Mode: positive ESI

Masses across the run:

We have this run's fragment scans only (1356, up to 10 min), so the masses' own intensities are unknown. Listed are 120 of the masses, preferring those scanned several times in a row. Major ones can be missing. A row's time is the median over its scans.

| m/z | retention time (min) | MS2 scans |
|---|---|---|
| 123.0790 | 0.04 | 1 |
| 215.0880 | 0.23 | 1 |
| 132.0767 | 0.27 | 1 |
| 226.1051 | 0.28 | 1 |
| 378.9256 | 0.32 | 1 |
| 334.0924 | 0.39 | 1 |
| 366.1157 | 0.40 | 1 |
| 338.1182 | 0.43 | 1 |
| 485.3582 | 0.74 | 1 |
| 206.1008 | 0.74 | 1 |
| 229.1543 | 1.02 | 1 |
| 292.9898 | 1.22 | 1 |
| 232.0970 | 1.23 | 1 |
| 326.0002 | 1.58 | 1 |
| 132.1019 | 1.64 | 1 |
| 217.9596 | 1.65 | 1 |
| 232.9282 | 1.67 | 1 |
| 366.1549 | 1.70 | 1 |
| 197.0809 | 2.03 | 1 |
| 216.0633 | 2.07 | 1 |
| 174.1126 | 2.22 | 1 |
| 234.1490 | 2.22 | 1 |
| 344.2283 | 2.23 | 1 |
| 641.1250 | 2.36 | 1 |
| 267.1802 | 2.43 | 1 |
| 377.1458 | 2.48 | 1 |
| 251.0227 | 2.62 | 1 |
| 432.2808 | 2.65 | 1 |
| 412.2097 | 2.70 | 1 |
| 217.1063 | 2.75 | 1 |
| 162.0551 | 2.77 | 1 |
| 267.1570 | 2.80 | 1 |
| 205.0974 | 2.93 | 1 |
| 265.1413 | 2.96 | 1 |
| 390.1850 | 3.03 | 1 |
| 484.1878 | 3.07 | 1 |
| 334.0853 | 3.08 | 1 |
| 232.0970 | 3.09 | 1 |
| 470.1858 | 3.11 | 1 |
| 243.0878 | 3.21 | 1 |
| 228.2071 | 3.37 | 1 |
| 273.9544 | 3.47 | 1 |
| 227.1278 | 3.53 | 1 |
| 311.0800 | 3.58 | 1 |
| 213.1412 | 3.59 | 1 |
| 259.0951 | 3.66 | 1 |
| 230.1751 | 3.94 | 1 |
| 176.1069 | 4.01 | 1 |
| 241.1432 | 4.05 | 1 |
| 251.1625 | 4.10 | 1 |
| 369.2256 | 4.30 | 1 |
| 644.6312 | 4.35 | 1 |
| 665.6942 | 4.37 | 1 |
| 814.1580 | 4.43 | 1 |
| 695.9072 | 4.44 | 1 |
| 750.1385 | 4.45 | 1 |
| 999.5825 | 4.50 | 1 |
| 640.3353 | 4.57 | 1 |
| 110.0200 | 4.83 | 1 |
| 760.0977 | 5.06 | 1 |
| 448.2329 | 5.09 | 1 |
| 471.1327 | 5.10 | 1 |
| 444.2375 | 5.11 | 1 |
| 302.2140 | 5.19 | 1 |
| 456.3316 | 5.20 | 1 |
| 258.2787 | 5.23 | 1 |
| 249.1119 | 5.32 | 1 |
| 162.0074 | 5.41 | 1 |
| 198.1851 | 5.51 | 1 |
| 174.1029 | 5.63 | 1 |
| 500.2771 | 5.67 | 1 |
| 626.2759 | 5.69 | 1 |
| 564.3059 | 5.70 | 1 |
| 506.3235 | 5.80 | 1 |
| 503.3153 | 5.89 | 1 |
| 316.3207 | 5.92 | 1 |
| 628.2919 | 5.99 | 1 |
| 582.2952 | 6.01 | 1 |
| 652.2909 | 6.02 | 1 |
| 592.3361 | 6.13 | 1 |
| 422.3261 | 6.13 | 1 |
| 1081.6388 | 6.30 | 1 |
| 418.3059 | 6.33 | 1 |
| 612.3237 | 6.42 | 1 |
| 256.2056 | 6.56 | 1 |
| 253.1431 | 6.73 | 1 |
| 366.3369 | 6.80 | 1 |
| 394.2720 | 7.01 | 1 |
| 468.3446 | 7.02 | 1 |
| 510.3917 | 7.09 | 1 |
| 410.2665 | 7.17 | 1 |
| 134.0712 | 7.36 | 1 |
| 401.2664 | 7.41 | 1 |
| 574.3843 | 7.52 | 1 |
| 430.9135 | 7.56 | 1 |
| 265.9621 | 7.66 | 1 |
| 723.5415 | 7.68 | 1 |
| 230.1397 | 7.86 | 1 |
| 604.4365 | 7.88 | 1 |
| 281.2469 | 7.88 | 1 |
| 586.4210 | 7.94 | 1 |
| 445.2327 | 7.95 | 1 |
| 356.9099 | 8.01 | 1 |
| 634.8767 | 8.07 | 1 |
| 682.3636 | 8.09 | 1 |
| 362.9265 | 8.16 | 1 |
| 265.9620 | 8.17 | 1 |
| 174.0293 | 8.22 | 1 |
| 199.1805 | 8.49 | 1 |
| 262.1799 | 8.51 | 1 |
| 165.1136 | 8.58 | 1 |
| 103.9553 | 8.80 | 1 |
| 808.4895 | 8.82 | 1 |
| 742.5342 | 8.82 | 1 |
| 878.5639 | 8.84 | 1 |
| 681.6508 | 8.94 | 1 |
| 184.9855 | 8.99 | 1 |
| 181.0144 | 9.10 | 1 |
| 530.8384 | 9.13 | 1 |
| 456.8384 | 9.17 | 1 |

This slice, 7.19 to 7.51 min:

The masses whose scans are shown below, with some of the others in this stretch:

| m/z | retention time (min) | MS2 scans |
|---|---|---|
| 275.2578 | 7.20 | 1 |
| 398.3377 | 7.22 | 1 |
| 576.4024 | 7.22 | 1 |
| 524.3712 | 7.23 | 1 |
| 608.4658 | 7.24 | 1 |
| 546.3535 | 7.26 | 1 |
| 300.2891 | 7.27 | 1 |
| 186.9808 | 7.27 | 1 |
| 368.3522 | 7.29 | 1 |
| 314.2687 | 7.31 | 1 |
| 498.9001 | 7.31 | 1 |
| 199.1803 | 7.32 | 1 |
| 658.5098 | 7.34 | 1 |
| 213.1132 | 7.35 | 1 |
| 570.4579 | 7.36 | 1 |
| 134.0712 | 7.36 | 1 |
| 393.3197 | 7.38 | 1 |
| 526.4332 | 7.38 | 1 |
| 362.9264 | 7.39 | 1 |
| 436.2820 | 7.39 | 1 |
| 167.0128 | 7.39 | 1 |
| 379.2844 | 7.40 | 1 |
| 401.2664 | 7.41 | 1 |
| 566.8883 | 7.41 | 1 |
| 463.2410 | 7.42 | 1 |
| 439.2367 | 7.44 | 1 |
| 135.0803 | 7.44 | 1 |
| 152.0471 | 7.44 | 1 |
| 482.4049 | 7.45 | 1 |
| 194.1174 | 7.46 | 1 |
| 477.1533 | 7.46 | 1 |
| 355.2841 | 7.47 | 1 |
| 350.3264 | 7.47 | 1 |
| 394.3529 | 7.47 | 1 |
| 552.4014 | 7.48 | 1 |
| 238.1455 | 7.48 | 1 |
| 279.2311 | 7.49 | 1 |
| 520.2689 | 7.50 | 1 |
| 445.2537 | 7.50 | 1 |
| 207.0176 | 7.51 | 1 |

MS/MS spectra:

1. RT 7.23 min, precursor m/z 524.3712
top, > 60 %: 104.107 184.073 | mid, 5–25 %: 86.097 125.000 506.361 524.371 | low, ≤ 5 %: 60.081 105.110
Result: lysophosphatidylcholine; LPC 18:0; C26H54NO7P; [M+H]+.
Annotated peaks:
m/z 60.081 C3H10N+
m/z 86.097 C5H12N+
m/z 104.107 C5H14NO+
m/z 125.000 C2H6O4P+
m/z 184.073 C5H15NO4P+
m/z 506.361 C26H53NO6P+ (H2O lost)
m/z 524.371 C26H55NO7P+ precursor

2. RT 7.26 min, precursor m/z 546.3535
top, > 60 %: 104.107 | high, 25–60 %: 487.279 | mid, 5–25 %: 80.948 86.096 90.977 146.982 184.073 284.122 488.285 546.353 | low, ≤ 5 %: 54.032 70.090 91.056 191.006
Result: Comes out with scan 1, and the two masses fit one molecule, C26H54NO7P, as [M+H]+ there and [M+Na]+ here. So this ion is probably C26H54NNaO7P+.
Annotated peaks:
m/z 86.096 C5H12N+
m/z 104.107 C5H14NO+
m/z 146.982 C2H5NaO4P+
m/z 487.279 C23H45NaO7P+ (C3H9N lost)
m/z 546.353 C26H54NNaO7P+ precursor

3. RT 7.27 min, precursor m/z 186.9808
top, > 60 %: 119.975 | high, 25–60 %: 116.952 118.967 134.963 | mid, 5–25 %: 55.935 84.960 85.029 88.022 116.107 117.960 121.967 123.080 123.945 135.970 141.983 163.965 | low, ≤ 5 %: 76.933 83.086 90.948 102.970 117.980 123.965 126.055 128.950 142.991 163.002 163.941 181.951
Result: Likely inorganic or metal-containing ion. (p = 0.80)

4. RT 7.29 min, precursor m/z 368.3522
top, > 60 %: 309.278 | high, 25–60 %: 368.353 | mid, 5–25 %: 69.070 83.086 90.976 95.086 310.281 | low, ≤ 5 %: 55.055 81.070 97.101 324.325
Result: A weak lead: FA 18:1 ester of choline, C23H46NO2, [M]+. (p = 0.64).
Annotated peaks:
m/z 69.070 C5H9+
m/z 83.086 C6H11+
m/z 95.086 C7H11+
m/z 97.101 C7H13+
m/z 309.278 C20H37O2+ (C3H9N lost)
m/z 324.325 C21H42NO+ (C2H4O lost)
m/z 368.353 C23H46NO2+ precursor

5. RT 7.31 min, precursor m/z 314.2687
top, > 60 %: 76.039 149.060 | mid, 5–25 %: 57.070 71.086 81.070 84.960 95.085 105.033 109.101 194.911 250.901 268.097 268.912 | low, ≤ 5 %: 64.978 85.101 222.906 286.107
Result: Ion formula C18H36NO3+; adduct and structure open.

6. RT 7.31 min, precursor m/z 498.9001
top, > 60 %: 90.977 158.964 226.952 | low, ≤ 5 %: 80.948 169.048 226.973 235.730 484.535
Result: Likely salt cluster ion. (p = 0.96)

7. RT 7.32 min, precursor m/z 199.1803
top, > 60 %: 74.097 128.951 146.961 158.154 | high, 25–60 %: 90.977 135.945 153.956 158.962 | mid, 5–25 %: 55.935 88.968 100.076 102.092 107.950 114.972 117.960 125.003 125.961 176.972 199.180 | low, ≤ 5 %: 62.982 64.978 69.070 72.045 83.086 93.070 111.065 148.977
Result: Best ion formula, uncertain: C11H23N2O+. Much of the strong signal is not assigned to this ion.

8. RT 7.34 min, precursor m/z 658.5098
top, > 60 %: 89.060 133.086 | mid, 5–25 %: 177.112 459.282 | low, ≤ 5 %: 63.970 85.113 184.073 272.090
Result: Likely formula C33H68O11 ([M+NH4]+, ion C33H72NO11+). (p = 0.78).
Ranked candidates for C33H68O11 [M+NH4]+:
C13-Alcohol-10-ethoxylate, CCCCCCCCCCCCCOCCOCCOCCOCCOCCOCCOCCOCCOCCOCCO (23%)
CCCCCCCCCCCC(C)OCCOCCOCCOCCOCCOCCOCCOCCOCCOCCO (20%)
CC(C)CCCCCCCCCCOCCOCCOCCOCCOCCOCCOCCOCCOCCOCCO (5%)
not listed (52%)
Annotated peaks:
m/z 89.060 C4H9O2+
m/z 133.086 C6H13O3+
m/z 177.112 C8H17O4+
m/z 459.282 C20H43O11+

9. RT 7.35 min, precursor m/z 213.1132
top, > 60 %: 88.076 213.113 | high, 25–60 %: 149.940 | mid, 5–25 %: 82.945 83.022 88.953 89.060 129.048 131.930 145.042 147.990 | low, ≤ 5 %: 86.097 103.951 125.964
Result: By mass alone: 89.060 C4H9O2+, 88.076 C4H10NO+. No confident formula. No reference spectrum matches.

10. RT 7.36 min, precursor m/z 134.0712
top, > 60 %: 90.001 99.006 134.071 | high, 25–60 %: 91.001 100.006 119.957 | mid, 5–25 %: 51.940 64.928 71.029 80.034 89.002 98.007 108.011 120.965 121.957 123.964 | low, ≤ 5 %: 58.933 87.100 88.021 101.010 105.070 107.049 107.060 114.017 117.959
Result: Ion formula C7H8N3+; adduct and structure open. A better scan would help confirm this. Much of the strong signal is not assigned to this ion.

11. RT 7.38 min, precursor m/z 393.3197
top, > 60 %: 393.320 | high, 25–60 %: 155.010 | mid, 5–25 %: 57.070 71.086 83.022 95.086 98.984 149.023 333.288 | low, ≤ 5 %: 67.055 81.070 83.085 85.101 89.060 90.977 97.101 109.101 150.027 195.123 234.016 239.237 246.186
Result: Best ion formula, uncertain: C20H42N4NaO2+. This ion alone may not settle the call. (p = 0.70).
Annotated peaks:
m/z 57.070 C4H9+
m/z 67.055 C5H7+
m/z 71.086 C5H11+
m/z 81.070 C6H9+
m/z 83.085 C6H11+
m/z 85.101 C6H13+
m/z 95.086 C7H11+
m/z 97.101 C7H13+
m/z 109.101 C8H13+
m/z 239.237 C16H31O+
m/z 333.288 C19H38N2NaO+ (CH4N2O lost)
m/z 393.320 C20H42N4NaO2+ precursor

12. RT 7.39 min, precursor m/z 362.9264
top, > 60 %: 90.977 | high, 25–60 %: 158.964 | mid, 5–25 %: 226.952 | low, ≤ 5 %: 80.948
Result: Likely salt cluster ion. (p = 0.94)

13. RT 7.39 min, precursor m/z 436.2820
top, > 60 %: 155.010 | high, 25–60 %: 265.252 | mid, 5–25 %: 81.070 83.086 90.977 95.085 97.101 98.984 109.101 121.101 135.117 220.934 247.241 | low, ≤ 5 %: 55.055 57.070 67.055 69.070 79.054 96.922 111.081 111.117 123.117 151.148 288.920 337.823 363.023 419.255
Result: Best ion formula, uncertain: C21H43NO6P+. (p = 0.89).
Annotated peaks:
m/z 67.055 C5H7+
m/z 81.070 C6H9+
m/z 83.086 C6H11+
m/z 95.085 C7H11+
m/z 97.101 C7H13+
m/z 98.984 H4O4P+
m/z 109.101 C8H13+
m/z 121.101 C9H13+
m/z 135.117 C10H15+
m/z 155.010 C3H8O5P+
m/z 247.241 C18H31+
m/z 265.252 C18H33O+

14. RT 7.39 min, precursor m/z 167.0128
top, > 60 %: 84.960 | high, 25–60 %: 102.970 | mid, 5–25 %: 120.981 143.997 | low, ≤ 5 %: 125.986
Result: Likely inorganic or metal-containing ion. (p = 0.80)

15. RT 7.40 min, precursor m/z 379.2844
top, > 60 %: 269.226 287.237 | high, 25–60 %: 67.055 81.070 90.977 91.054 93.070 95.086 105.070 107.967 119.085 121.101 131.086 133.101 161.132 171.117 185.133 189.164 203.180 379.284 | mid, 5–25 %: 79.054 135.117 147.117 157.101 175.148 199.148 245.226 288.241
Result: Likely formula C23H38O4 ([M+H]+, ion C23H39O4+). (p = 0.98). Likely class: Glycerolipids.
Annotated peaks:
m/z 67.055 C5H7+
m/z 79.054 C6H7+
m/z 81.070 C6H9+
m/z 91.054 C7H7+
m/z 93.070 C7H9+
m/z 95.086 C7H11+
m/z 105.070 C8H9+
m/z 119.085 C9H11+
m/z 121.101 C9H13+
m/z 131.086 C10H11+
m/z 133.101 C10H13+
m/z 135.117 C10H15+
m/z 147.117 C11H15+
m/z 157.101 C12H13+
m/z 161.132 C12H17+
m/z 171.117 C13H15+
m/z 175.148 C13H19+
m/z 185.133 C14H17+
m/z 189.164 C14H21+
m/z 199.148 C15H19+
m/z 203.180 C15H23+
m/z 245.226 C18H29+
m/z 269.226 C20H29+
m/z 287.237 C20H31O+ (C3H8O3 lost)
m/z 379.284 C23H39O4+ precursor

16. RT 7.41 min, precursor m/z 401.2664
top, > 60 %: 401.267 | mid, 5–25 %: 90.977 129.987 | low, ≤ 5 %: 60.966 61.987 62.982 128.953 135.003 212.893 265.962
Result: Comes out with scan 15, and together they fit one molecule, C23H38O4, as [M+H]+ there and [M+Na]+ here. The ion is then C23H38NaO4+.

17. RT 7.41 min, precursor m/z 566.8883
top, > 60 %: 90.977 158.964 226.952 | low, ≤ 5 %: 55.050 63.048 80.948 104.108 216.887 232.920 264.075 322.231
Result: Likely salt cluster ion. (p = 0.80)

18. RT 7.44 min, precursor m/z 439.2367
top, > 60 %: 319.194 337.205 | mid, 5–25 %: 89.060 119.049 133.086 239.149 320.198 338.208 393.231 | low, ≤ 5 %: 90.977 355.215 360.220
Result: Precursor loses CH2O2 to 393.231. By mass alone: 133.086 C6H13O3+, 89.060 C4H9O2+. Commonly read as 89.060 (polyethylene glycol unit), though other structures fit. Candidate ion formulas, none certain: C20H41O6P2+ 0.33. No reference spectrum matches.

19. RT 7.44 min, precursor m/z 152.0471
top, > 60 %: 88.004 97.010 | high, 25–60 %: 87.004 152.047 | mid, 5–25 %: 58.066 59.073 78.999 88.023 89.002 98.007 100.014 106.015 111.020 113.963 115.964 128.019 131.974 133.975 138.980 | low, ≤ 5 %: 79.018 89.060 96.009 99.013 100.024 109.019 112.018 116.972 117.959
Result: Best ion formula, uncertain: C6H11KNO+. This ion alone may not settle the call. Much of the strong signal is not assigned to this ion.

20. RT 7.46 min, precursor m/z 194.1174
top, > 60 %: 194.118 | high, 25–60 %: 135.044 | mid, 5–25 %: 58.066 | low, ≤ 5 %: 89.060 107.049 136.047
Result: Tentatively (4-carboxyphenyl)methyl-trimethylazanium, C[N+](C)(C)Cc1ccc(C(=O)O)cc1 (C11H16NO2, [M]+). (p = 0.58).
Ranked candidates for C11H16NO2 [M]+:
(4-carboxyphenyl)methyl-trimethylazanium, C[N+](C)(C)Cc1ccc(C(=O)O)cc1 (58%)
(3-carboxyphenyl)methyl-trimethylazanium, C[N+](C)(C)Cc1cccc(C(=O)O)c1 (6%)
not listed (36%)
Annotated peaks:
m/z 58.066 C3H8N+
m/z 107.049 C7H7O+ (C4H9NO lost)
m/z 135.044 C8H7O2+ (C3H9N lost)
m/z 194.118 C11H16NO2+ precursor

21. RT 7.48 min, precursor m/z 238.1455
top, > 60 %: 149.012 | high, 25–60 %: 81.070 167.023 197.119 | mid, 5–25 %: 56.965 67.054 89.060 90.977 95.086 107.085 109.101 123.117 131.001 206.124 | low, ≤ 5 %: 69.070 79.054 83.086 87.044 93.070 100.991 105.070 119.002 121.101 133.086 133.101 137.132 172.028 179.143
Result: By mass alone: 109.101 C8H13+, 107.085 C8H11+, 95.086 C7H11+, 89.060 C4H9O2+, 81.070 C6H9+, 67.054 C5H7+. No confident formula. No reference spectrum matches.

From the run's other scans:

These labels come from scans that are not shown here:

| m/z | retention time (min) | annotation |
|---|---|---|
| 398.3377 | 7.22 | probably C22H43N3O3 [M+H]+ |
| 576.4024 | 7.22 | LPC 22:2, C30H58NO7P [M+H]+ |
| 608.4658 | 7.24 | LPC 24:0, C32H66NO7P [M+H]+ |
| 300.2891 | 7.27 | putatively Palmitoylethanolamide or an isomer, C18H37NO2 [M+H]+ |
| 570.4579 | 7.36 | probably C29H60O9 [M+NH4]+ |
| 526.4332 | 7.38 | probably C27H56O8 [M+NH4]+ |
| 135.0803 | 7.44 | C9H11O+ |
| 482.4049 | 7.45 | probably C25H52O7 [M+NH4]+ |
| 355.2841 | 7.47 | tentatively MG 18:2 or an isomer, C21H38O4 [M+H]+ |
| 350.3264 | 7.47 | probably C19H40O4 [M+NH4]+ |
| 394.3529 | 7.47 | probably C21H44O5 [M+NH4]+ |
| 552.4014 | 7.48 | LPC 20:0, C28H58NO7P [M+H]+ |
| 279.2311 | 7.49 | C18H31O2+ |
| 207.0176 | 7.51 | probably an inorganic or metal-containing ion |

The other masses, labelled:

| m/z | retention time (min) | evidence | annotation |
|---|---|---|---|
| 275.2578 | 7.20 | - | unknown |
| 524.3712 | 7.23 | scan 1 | LPC 18:0, C26H54NO7P [M+H]+ |
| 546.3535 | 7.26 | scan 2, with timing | probably [M+Na]+ of the molecule that gives 524.3712 (LPC 18:0) |
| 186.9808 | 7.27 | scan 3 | probably an inorganic or metal-containing ion |
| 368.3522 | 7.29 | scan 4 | tentatively FA 18:1 ester of choline, C23H46NO2 [M]+ |
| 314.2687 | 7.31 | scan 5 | probably C18H36NO3+ |
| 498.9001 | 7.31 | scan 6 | probably a salt cluster ion |
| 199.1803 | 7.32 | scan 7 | tentatively C11H23N2O+ (the spectrum may be mixed) |
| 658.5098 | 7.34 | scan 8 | probably C33H68O11 [M+NH4]+ |
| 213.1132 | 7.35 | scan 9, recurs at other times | unknown (perhaps background, or a peak's tail) |
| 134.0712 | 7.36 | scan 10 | probably C7H8N3+ (the spectrum may be mixed) |
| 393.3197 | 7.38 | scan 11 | tentatively C20H42N4NaO2+ |
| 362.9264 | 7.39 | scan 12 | probably a salt cluster ion |
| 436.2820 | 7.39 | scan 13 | tentatively C21H43NO6P+ |
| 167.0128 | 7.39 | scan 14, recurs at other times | probably an inorganic or metal-containing ion (perhaps background, or a peak's tail) |
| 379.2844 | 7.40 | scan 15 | probably C23H38O4 [M+H]+ |
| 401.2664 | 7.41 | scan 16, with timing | probably [M+Na]+ of the molecule that gives 379.2844 (C23H38O4) |
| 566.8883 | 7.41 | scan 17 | probably a salt cluster ion |
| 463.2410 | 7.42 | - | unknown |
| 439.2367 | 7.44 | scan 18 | unknown |
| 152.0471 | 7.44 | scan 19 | tentatively C6H11KNO+ (the spectrum may be mixed) |
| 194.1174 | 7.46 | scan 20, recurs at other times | tentatively (4-carboxyphenyl)methyl-trimethylazanium, C11H16NO2 [M]+, usually a lab contaminant (perhaps background, or a peak's tail) |
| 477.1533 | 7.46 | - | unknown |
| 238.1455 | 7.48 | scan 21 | unknown |
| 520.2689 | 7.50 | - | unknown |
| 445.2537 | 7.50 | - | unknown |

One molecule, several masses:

- At 7.23 min, 2 masses probably come from one molecule, LPC 18:0 (C26H54NO7P): 524.3712 [M+H]+ and 546.3535 [M+Na]+.
- At 7.40 min, 2 masses probably come from one molecule, C23H38O4: 379.2844 [M+H]+ and 401.2664 [M+Na]+.